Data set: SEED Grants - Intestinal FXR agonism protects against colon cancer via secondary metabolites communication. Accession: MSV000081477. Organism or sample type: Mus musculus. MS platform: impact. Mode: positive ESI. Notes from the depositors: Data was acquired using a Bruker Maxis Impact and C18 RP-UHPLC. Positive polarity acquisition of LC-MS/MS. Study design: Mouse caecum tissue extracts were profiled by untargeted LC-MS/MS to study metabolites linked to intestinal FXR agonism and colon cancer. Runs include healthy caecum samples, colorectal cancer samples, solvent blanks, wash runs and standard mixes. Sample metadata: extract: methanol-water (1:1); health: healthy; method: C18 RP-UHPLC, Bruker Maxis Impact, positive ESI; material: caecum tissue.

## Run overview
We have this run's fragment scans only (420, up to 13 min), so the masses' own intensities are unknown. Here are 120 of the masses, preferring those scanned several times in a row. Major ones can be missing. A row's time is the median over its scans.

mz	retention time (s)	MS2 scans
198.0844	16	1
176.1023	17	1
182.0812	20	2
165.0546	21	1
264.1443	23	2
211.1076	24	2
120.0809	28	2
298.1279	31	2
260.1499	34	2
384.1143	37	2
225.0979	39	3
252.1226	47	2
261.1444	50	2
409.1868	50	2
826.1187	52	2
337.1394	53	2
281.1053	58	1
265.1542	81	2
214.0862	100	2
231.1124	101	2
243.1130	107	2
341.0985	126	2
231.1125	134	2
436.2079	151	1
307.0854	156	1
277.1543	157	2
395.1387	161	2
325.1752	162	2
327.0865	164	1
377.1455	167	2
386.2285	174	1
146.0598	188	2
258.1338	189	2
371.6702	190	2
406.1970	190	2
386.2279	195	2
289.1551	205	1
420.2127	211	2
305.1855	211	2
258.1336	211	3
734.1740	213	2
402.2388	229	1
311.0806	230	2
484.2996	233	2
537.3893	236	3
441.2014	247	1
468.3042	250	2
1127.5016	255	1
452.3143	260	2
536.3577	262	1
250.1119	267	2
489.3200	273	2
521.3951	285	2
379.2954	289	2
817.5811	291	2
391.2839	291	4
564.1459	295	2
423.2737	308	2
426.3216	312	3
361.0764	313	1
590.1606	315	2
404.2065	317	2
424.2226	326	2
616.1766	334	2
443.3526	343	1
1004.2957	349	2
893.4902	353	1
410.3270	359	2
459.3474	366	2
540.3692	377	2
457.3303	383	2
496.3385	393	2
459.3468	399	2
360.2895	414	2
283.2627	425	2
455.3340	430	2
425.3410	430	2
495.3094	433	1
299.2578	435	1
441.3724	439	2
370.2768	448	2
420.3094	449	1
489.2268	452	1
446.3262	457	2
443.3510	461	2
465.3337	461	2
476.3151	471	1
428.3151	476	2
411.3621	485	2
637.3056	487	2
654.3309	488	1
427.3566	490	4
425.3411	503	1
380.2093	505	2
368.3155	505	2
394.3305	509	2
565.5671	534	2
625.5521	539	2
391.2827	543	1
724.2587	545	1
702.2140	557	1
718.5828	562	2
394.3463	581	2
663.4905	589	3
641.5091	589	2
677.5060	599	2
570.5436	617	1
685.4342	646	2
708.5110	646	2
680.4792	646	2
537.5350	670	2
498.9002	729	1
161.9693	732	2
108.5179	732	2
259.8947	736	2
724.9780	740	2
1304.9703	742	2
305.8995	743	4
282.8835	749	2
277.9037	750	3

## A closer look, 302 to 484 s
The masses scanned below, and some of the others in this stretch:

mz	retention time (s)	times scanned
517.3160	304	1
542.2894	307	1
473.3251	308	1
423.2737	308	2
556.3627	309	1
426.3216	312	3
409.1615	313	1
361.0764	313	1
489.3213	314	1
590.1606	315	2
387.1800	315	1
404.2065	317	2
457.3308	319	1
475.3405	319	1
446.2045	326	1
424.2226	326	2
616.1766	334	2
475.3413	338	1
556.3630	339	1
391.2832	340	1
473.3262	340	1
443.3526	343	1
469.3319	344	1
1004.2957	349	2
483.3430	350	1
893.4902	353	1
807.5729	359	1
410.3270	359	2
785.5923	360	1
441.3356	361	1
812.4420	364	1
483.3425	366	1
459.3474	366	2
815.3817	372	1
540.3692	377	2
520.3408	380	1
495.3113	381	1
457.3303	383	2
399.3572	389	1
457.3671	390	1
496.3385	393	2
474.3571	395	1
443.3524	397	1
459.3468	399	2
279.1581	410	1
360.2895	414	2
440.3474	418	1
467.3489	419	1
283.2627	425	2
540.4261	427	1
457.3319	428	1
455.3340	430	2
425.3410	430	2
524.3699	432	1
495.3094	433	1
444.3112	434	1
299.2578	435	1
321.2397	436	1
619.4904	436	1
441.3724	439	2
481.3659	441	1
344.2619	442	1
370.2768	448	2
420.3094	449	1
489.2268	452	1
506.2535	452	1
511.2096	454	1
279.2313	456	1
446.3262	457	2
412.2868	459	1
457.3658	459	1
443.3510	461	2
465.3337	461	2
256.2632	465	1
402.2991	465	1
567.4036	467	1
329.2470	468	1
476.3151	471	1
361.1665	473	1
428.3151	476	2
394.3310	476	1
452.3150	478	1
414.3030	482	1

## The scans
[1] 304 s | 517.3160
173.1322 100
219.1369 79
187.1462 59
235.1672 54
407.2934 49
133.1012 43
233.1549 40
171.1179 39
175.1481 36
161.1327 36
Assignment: Ion C30H45O7+, likely [M+H]+ of C30H44O7; structure open.

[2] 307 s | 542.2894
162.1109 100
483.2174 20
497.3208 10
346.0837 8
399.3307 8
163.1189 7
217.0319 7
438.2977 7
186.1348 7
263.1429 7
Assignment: Losses from the precursor: C3H9N to 483.2174.

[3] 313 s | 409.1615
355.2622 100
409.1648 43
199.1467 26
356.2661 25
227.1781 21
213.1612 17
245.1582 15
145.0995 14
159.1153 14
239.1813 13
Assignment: Tentative composition C22H26NaO6+. This scan alone may not settle the call.

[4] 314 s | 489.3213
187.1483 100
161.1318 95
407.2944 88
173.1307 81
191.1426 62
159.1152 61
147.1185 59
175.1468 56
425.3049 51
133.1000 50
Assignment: Ion C29H45O6+, likely [M+H]+ of C29H44O6; structure open.

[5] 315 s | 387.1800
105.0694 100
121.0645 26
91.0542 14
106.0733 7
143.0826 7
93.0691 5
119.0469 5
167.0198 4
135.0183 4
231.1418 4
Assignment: [M+H]+ of C22H26O6; best candidate, uncertain: Cc1ccc(C2OC3COC(c4ccc(C)cc4)OC3C(C(O)CO)O2)cc1. This scan alone may not settle the call.
Ranked candidates for C22H26O6 [M+H]+: Cc1ccc(C2OC3COC(c4ccc(C)cc4)OC3C(C(O)CO)O2)cc1: 51%; Cc1cccc(C2OC3COC(c4cccc(C)c4)OC3C(C(O)CO)O2)c1: 8%; Cc1ccc(C2OC3COC(c4ccccc4C)OC3C(C(O)CO)O2)cc1: 4%; none of these: 37%
Peaks: 91.0542 C7H7+; 93.0691 C7H9+; 105.0694 C8H9+; 121.0645 C8H9O+

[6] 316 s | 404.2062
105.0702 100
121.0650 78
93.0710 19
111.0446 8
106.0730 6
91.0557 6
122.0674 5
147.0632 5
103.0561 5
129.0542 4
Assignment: Elutes with scan 5, and together they fit one molecule, C22H26O6, as [M+H]+ there and [M+NH4]+ here. That would make the ion C22H30NO6+.
Peaks: 105.0702 C8H9+; 111.0446 C6H7O2+; 121.0650 C8H9O+; 129.0542 C6H9O3+

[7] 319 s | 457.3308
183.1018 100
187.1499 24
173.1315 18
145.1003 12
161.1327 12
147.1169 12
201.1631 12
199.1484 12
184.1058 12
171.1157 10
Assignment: The ion is C29H45O4+.
Ranked candidates for C29H44O4 [M+H]+: 30-Norhederagenin, C=C1CCC2(C(=O)O)CCC3(C)C(=CCC4C5(C)CCC(O)C(C)(CO)C5CCC43C)C2C1: 18%; none of these: 82%
Peaks: 145.1003 C11H13+; 147.1169 C11H15+; 161.1327 C12H17+; 171.1157 C13H15+; 173.1315 C13H17+; 183.1018 C10H15O3+; 199.1484 C15H19+; 201.1631 C15H21+

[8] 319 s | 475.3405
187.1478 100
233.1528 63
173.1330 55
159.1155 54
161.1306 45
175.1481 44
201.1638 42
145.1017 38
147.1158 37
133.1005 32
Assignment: Ion C29H47O5+, likely [M+H]+ of C29H46O5; structure open. Likely class: Prenol lipids.
Peaks: 133.1005 C10H13+; 145.1017 C11H13+; 147.1158 C11H15+; 173.1330 C13H17+; 175.1481 C13H19+; 187.1478 C14H19+; 201.1638 C15H21+; 233.1528 C15H21O2+

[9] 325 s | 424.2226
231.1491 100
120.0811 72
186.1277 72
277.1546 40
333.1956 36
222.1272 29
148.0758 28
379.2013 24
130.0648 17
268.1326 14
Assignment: Ion C24H30N3O4+, likely [M+H]+ of C24H29N3O4; structure open. Likely class: Carboxylic acids and derivatives.
Peaks: 120.0811 C8H10N+; 130.0648 C9H8N+; 148.0758 C9H10NO+; 186.1277 C13H16N+; 222.1272 C16H16N+; 231.1491 C14H19N2O+; 268.1326 C17H18NO2+; 277.1546 C15H21N2O3+; 333.1956 C22H25N2O+ loss of C2H5NO3; 379.2013 C23H27N2O3+ loss of CH3NO

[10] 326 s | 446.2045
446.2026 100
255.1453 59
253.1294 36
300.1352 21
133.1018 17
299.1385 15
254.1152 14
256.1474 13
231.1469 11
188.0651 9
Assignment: Elutes with scan 9, and together they fit one molecule, C24H29N3O4, as [M+H]+ there and [M+Na]+ here. That would make the ion C24H29N3NaO4+.

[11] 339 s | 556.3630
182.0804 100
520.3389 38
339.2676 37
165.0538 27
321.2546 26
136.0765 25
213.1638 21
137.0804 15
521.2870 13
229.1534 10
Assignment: Likely Tyr-DCA, CC(CCC(=O)NC(Cc1ccc(O)cc1)C(=O)O)C1CCC2C3CCC4CC(O)CCC4(C)C3CC(O)C12C or a close isomer (C33H49NO6, [M+H]+). Likely class: Steroids and steroid derivatives.
Ranked candidates for C33H49NO6 [M+H]+: Tyr-DCA, CC(CCC(=O)NC(Cc1ccc(O)cc1)C(=O)O)C1CCC2C3CCC4CC(O)CCC4(C)C3CC(O)C12C: 34%; Tyr-CDCA, CC(CCC(=O)NC(Cc1ccc(O)cc1)C(=O)O)C1CCC2C3C(O)CC4CC(O)CCC4(C)C3CCC12C: 5%; none of these: 61%
Peaks: 136.0765 C8H10NO+; 137.0804 C5H13O4+; 165.0538 C9H9O3+; 182.0804 C9H12NO3+; 213.1638 C16H21+; 339.2676 C24H35O+

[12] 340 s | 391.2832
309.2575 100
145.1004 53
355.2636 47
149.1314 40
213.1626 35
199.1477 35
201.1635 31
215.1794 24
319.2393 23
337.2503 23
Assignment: [M+H]+, C24H38O4, C12CC(=O)C3(C)C(C(C)CCC(=O)O)CCC3C1CCC1CC(O)CCC12C, 12-Ketolithocholic acid [level 2]. (Lipids and lipid-like molecules > Steroids and steroid derivatives).
Peaks: 145.1004 C11H13+; 149.1314 C11H17+; 199.1477 C15H19+; 201.1635 C15H21+; 213.1626 C16H21+; 215.1794 C16H23+; 309.2575 C23H33+; 355.2636 C24H35O2+ loss of 2 H2O

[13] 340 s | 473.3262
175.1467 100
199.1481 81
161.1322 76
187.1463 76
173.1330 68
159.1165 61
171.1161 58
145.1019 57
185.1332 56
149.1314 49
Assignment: Ion C29H45O5+, likely [M+H]+ of C29H44O5; structure open.
Peaks: 145.1019 C11H13+; 149.1314 C11H17+; 159.1165 C12H15+; 161.1322 C12H17+; 171.1161 C13H15+; 173.1330 C13H17+; 185.1332 C14H17+; 199.1481 C15H19+

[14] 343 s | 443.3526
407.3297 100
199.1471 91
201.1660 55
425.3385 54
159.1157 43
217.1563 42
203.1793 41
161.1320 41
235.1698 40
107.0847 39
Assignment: Ion C29H47O3+, likely [M+H]+ of C29H46O3; structure open.
Peaks: 107.0847 C8H11+; 161.1320 C12H17+; 199.1471 C15H19+; 203.1793 C15H23+; 235.1698 C15H23O2+; 407.3297 C29H43O+ loss of 2 H2O

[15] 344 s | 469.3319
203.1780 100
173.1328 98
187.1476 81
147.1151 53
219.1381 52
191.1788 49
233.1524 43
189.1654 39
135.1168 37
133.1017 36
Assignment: The ion is C30H45O4+.
Peaks: 133.1017 C10H13+; 135.1168 C10H15+; 173.1328 C13H17+; 187.1476 C14H19+; 191.1788 C14H23+; 219.1381 C14H19O2+

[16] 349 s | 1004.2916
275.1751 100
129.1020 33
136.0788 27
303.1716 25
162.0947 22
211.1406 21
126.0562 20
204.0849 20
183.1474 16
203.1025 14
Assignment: Low-mass fragments fit 129.1020 C6H13N2O+.

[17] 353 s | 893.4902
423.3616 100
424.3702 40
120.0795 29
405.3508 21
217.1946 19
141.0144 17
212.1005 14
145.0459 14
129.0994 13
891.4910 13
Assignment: No confident match or formula.

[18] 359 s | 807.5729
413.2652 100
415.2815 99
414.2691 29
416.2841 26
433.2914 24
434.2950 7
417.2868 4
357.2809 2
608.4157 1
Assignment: The ion is C48H80NaO8+. Likely class: Steroids and steroid derivatives.
Peaks: 413.2652 C24H38NaO4+; 415.2815 C24H40NaO4+; 433.2914 C24H42NaO5+

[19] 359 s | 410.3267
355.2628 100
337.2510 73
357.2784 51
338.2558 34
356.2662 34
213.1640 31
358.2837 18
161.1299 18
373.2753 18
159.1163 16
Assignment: The ion is C24H44NO4+. Much of the strong signal is not assigned to this ion.

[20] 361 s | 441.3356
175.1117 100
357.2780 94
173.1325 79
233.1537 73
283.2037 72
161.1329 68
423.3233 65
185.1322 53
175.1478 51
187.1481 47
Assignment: The ion is C29H45O3+.
Peaks: 161.1329 C12H17+; 173.1325 C13H17+; 175.1117 C12H15O+; 175.1478 C13H19+; 185.1322 C14H17+; 187.1481 C14H19+; 233.1537 C15H21O2+; 357.2780 C24H37O2+ loss of C5H8O

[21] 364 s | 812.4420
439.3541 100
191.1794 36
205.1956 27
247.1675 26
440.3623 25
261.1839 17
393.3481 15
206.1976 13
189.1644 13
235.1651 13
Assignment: Tentative composition C41H66NO15+. This scan alone may not settle the call.

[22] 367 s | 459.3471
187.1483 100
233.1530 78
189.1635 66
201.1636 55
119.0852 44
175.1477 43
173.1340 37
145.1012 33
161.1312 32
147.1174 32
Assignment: Ion C29H47O4+, likely [M+H]+ of C29H46O4; structure open. Likely class: Prenol lipids.
Peaks: 119.0852 C9H11+; 145.1012 C11H13+; 147.1174 C11H15+; 175.1477 C13H19+; 187.1483 C14H19+; 189.1635 C14H21+; 201.1636 C15H21+; 233.1530 C15H21O2+

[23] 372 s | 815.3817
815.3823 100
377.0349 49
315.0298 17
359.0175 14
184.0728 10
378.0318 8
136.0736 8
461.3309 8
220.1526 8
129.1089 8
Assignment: Tentative composition C41H60NaO15+.
Ranked candidates for C41H60O15 [M+Na]+: Betavulgaroside II, CC1(C)CCC2(C(=O)O)CCC3(C)C(=CCC4C5(C)CCC(OC6OC(C(=O)O)C7OC(O)(C(=O)O)C(OCC(=O)O)OC7C6O)C(C)(C)C5CCC43C)C2C1: 39%; none of these: 61%

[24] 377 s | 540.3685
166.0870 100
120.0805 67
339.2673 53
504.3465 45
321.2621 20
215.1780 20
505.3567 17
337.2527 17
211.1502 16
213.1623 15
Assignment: Likely Phe-DCA, CC(CCC(=O)NC(Cc1ccccc1)C(=O)O)C1CCC2C3CCC4CC(O)CCC4(C)C3CC(O)C12C or a close isomer (C33H49NO5, [M+H]+). Likely class: Steroids and steroid derivatives. This scan alone may not settle the call.
Ranked candidates for C33H49NO5 [M+H]+: Phe-DCA, CC(CCC(=O)NC(Cc1ccccc1)C(=O)O)C1CCC2C3CCC4CC(O)CCC4(C)C3CC(O)C12C: 33%; Phenylalanine conjugated chenodeoxycholic acid, CC(CCC(=O)NC(Cc1ccccc1)C(=O)O)C1CCC2C3C(O)CC4CC(O)CCC4(C)C3CCC12C: 8%; none of these: 59%
Peaks: 120.0805 C8H10N+; 166.0870 C9H12NO2+; 321.2621 C17H37O5+; 337.2527 C24H33O+; 339.2673 C24H35O+; 504.3465 C33H46NO3+ loss of 2 H2O

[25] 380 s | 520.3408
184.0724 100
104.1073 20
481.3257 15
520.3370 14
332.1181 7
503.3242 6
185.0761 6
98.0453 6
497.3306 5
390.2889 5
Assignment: [M+H]+ of LPC 18:2, C26H50NO7P (rule-based lipid annotation).
Peaks: 104.1073 C5H14NO+; 184.0724 C5H15NO4P+; 520.3370 precursor

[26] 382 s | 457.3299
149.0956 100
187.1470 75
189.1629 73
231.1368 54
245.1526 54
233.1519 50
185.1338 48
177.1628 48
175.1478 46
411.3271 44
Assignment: Ion C29H45O4+, likely [M+H]+ of C29H44O4; structure open.
Ranked candidates for C29H44O4 [M+H]+: 30-Norhederagenin, C=C1CCC2(C(=O)O)CCC3(C)C(=CCC4C5(C)CCC(O)C(C)(CO)C5CCC43C)C2C1: 11%; CC(C)=CCCC1=C2C(CC3(C)C2CC(O)C2C4(C)CCC(O)C(C)C4CCC23C)OC1=O: 4%; none of these: 85%
Peaks: 149.0956 C10H13O+; 175.1478 C13H19+; 177.1628 C13H21+; 187.1470 C14H19+; 189.1629 C14H21+; 231.1368 C15H19O2+; 245.1526 C16H21O2+

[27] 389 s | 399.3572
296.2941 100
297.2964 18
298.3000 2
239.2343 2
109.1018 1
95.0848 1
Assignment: Likely pendecamaine, CCCCCCCCCCCCCCCC(=O)NCCC[N+](C)(C)CC(=O)[O-] or a close isomer (C23H46N2O3, [M+H]+). Likely class: Carboxylic acids and derivatives.
Peaks: 296.2941 C19H38NO+

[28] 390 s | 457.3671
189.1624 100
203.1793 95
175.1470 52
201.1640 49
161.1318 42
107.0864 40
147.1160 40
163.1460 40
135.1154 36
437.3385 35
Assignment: The ion is C30H49O3+.

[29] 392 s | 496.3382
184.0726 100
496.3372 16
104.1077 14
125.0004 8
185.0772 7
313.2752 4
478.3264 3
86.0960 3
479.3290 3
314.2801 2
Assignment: LPC 16:0, C24H50NO7P, [M+H]+; lysophosphatidylcholine by its class-specific fragments.
Peaks: 104.1077 C5H14NO+; 125.0004 C2H6O4P+; 184.0726 C5H15NO4P+; 496.3372 precursor

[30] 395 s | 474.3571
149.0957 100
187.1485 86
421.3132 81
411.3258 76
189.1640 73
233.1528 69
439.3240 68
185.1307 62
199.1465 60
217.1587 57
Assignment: Ion C29H48NO4+, likely [M+NH4]+ of C29H44O4; structure open.

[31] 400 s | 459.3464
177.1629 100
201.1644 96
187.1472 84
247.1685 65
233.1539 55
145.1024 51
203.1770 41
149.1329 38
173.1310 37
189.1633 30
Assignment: Ion C29H47O4+, likely [M+H]+ of C29H46O4; structure open. Likely class: Prenol lipids.
Peaks: 149.1329 C11H17+; 177.1629 C13H21+; 187.1472 C14H19+; 189.1633 C14H21+; 201.1644 C15H21+; 233.1539 C15H21O2+; 247.1685 C16H23O2+

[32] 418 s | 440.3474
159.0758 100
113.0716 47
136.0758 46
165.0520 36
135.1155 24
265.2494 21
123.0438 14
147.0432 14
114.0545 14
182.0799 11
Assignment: Ion C24H46N3O4+, likely [M+H]+ of C24H45N3O4; structure open. Likely class: Carboxylic acids and derivatives.
Peaks: 113.0716 C5H9N2O+; 114.0545 C5H8NO2+; 123.0438 C7H7O2+; 136.0758 C8H10NO+; 147.0432 C9H7O2+; 159.0758 C6H11N2O3+

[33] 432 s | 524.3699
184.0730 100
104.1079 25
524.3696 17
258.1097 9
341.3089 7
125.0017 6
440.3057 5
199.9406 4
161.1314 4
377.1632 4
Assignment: Level 3: LPC 18:0 | C26H54NO7P | [M+H]+.
Peaks: 184.0730 C5H15NO4P+; 258.1097 C8H21NO6P+; 524.3696 precursor

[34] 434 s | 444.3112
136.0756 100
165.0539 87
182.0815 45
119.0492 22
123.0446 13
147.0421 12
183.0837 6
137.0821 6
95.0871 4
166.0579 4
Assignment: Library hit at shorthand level: FA 18:2 amide of tyrosine | C27H41NO4 | [M+H]+. Compound class: N-acyl amide.
Peaks: 119.0492 C8H7O+; 123.0446 C7H7O2+; 136.0756 C8H10NO+; 165.0539 C9H9O3+; 182.0815 C9H12NO3+

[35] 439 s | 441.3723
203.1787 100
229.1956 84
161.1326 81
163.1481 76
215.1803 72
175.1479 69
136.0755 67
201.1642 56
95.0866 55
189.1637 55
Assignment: The ion is C30H49O2+. Likely class: Prenol lipids.
Peaks: 161.1326 C12H17+; 163.1481 C12H19+; 175.1479 C13H19+; 189.1637 C14H21+; 201.1642 C15H21+; 203.1787 C15H23+; 229.1956 C17H25+

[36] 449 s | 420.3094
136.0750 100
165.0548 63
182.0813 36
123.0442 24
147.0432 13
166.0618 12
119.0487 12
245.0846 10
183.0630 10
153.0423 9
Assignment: Level 3: C25H41NO4 | [M+H]+ | Tyr-C16:0 or isomer | CCCCCCCCCCCCCCCC(=O)NC(Cc1ccc(O)cc1)C(=O)O Branching and double-bond position are not determined by this spectrum. Class: Organic acids and derivatives / Carboxylic acids and derivatives.
Peaks: 119.0487 C8H7O+; 123.0442 C7H7O2+; 136.0750 C8H10NO+; 147.0432 C9H7O2+; 165.0548 C9H9O3+; 166.0618 C9H10O3+•; 182.0813 C9H12NO3+

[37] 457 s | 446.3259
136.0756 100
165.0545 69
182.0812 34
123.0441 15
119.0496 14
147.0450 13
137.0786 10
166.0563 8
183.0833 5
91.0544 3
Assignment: The ion is C27H44NO4+. Likely class: Carboxylic acids and derivatives.
Peaks: 119.0496 C8H7O+; 123.0441 C7H7O2+; 136.0756 C8H10NO+; 165.0545 C9H9O3+; 182.0812 C9H12NO3+

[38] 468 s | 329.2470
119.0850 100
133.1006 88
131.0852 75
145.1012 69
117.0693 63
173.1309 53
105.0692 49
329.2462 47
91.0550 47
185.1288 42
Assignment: The ion is C22H33O2+. Likely class: Fatty Acyls.
Peaks: 91.0550 C7H7+; 105.0692 C8H9+; 117.0693 C9H9+; 119.0850 C9H11+; 131.0852 C10H11+; 133.1006 C10H13+; 145.1012 C11H13+; 329.2462 precursor

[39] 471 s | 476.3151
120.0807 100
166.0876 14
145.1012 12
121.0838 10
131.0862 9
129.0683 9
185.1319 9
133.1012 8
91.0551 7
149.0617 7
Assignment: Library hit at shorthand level: FA 22:6 amide of phenylalanine | C31H41NO3 | [M+H]+. The chain is known only by its carbons and double bonds. (N-acyl amide).
Peaks: 91.0551 C7H7+; 120.0807 C8H10N+; 131.0862 C10H11+; 133.1012 C10H13+; 145.1012 C11H13+; 185.1319 C14H17+

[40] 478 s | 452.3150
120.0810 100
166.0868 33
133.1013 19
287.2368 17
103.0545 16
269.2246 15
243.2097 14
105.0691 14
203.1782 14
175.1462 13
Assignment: Ion C29H42NO3+, likely [M+H]+ of C29H41NO3; structure open. Likely class: Carboxylic acids and derivatives.
Peaks: 103.0545 C8H7+; 105.0691 C8H9+; 120.0810 C8H10N+; 133.1013 C10H13+; 166.0868 C9H12NO2+; 243.2097 C18H27+; 287.2368 C20H31O+

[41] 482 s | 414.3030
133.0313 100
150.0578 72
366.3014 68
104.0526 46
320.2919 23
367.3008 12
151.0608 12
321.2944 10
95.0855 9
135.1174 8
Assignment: C23H43NO3S, seen as [M+H]+: FA 18:1 amide of methionine. Double-bond position and branching are not determined. Class: N-acyl amide.
Peaks: 95.0855 C7H11+; 104.0526 C4H10NS+; 133.0313 C5H9O2S+; 135.1174 C10H15+; 150.0578 C5H12NO2S+

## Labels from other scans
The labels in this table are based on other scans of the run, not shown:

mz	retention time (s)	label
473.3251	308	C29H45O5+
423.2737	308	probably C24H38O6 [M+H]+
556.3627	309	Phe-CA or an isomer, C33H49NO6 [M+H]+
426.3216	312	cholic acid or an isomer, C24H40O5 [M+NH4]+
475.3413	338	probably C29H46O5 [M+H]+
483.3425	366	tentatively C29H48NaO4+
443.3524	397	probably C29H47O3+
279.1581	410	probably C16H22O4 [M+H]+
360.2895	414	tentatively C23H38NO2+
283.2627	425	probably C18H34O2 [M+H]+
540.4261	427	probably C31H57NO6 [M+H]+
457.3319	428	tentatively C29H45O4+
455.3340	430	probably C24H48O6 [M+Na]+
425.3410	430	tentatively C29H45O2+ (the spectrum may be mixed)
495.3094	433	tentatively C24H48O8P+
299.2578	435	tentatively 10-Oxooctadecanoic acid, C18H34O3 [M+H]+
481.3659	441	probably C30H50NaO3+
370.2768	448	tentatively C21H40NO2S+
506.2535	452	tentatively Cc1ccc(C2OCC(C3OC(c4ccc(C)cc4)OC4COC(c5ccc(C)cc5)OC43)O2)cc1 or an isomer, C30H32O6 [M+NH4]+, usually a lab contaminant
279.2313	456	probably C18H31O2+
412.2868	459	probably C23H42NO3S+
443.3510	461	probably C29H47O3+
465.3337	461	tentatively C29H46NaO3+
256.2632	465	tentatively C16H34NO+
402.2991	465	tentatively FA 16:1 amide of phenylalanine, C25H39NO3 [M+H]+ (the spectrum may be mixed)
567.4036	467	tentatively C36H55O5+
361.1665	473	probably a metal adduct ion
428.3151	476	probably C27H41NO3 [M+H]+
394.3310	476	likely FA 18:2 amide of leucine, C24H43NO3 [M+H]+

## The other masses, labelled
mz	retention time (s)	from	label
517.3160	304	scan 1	probably C30H44O7 [M+H]+
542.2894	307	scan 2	unlabelled
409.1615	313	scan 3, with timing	probably [M+Na]+ of the molecule that gives 387.1800 (C22H26O6)
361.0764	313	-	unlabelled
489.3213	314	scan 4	probably C29H44O6 [M+H]+
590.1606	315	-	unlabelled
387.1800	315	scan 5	tentatively Cc1ccc(C2OC3COC(c4ccc(C)cc4)OC3C(C(O)CO)O2)cc1, C22H26O6 [M+H]+
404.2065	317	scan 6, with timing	probably [M+NH4]+ of the molecule that gives 387.1800 (C22H26O6)
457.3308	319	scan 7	C29H45O4+
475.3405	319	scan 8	probably C29H46O5 [M+H]+
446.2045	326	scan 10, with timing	probably [M+Na]+ of the molecule that gives 424.2226 (C24H29N3O4)
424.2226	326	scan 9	probably C24H29N3O4 [M+H]+
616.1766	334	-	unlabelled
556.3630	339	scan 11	likely Tyr-DCA or an isomer, C33H49NO6 [M+H]+
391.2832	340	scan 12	putatively 12-Ketolithocholic acid, C24H38O4 [M+H]+
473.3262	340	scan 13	probably C29H44O5 [M+H]+
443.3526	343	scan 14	probably C29H46O3 [M+H]+
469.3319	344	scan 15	C30H45O4+
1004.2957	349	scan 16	unlabelled
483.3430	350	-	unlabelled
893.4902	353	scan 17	unlabelled
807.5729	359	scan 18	C48H80NaO8+
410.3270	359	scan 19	probably C24H44NO4+ (the spectrum may be mixed)
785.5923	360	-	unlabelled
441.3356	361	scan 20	C29H45O3+
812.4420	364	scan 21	tentatively C41H66NO15+
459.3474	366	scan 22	probably C29H46O4 [M+H]+
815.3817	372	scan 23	tentatively C41H60NaO15+
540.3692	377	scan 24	likely Phe-DCA or an isomer, C33H49NO5 [M+H]+
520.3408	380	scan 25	LPC 18:2, C26H50NO7P [M+H]+
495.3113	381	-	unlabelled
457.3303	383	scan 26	probably C29H44O4 [M+H]+
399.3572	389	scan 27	likely pendecamaine or an isomer, C23H46N2O3 [M+H]+, usually a lab contaminant
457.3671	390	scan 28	probably C30H49O3+
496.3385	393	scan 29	LPC 16:0, C24H50NO7P [M+H]+
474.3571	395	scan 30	probably C29H44O4 [M+NH4]+
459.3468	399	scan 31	probably C29H46O4 [M+H]+
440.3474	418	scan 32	probably C24H45N3O4 [M+H]+
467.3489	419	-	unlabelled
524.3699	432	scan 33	LPC 18:0, C26H54NO7P [M+H]+
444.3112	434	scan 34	putatively FA 18:2 amide of tyrosine, C27H41NO4 [M+H]+
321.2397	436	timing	probably [M+Na]+ of the molecule that gives 299.2578 (tentatively 10-Oxooctadecanoic acid)
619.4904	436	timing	probably [2M+Na]+ of the molecule that gives 299.2578 (tentatively 10-Oxooctadecanoic acid)
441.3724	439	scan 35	C30H49O2+
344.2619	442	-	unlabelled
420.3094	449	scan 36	tentatively Tyr-C16:0 or an isomer, C25H41NO4 [M+H]+
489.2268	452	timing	probably [M+H]+ of the molecule that gives 506.2535 (C30H32O6), usually a lab contaminant
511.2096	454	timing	probably [M+Na]+ of the molecule that gives 506.2535 (C30H32O6), usually a lab contaminant
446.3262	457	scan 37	C27H44NO4+
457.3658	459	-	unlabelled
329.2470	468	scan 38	C22H33O2+
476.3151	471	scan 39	putatively FA 22:6 amide of phenylalanine, C31H41NO3 [M+H]+
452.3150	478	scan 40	probably C29H41NO3 [M+H]+
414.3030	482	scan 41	putatively FA 18:1 amide of methionine, C23H43NO3S [M+H]+

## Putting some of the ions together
- At 315 s, 3 masses probably come from one molecule, tentatively Cc1ccc(C2OC3COC(c4ccc(C)cc4)OC3C(C(O)CO)O2)cc1 (C22H26O6): 387.1800 [M+H]+, 409.1615 [M+Na]+ and 404.2065 [M+NH4]+.
- At 326 s, 2 masses probably come from one molecule, C24H29N3O4: 424.2226 [M+H]+ and 446.2045 [M+Na]+.
- At 435 s, 3 masses probably come from one molecule, tentatively 10-Oxooctadecanoic acid (C18H34O3): 299.2578 [M+H]+, 321.2397 [M+Na]+ and 619.4904 [2M+Na]+.
- At 452 s, 3 masses probably come from one molecule, tentatively Cc1ccc(C2OCC(C3OC(c4ccc(C)cc4)OC4COC(c5ccc(C)cc5)OC43)O2)cc1 or an isomer (C30H32O6), usually a lab contaminant: 506.2535 [M+NH4]+, 489.2268 [M+H]+ and 511.2096 [M+Na]+.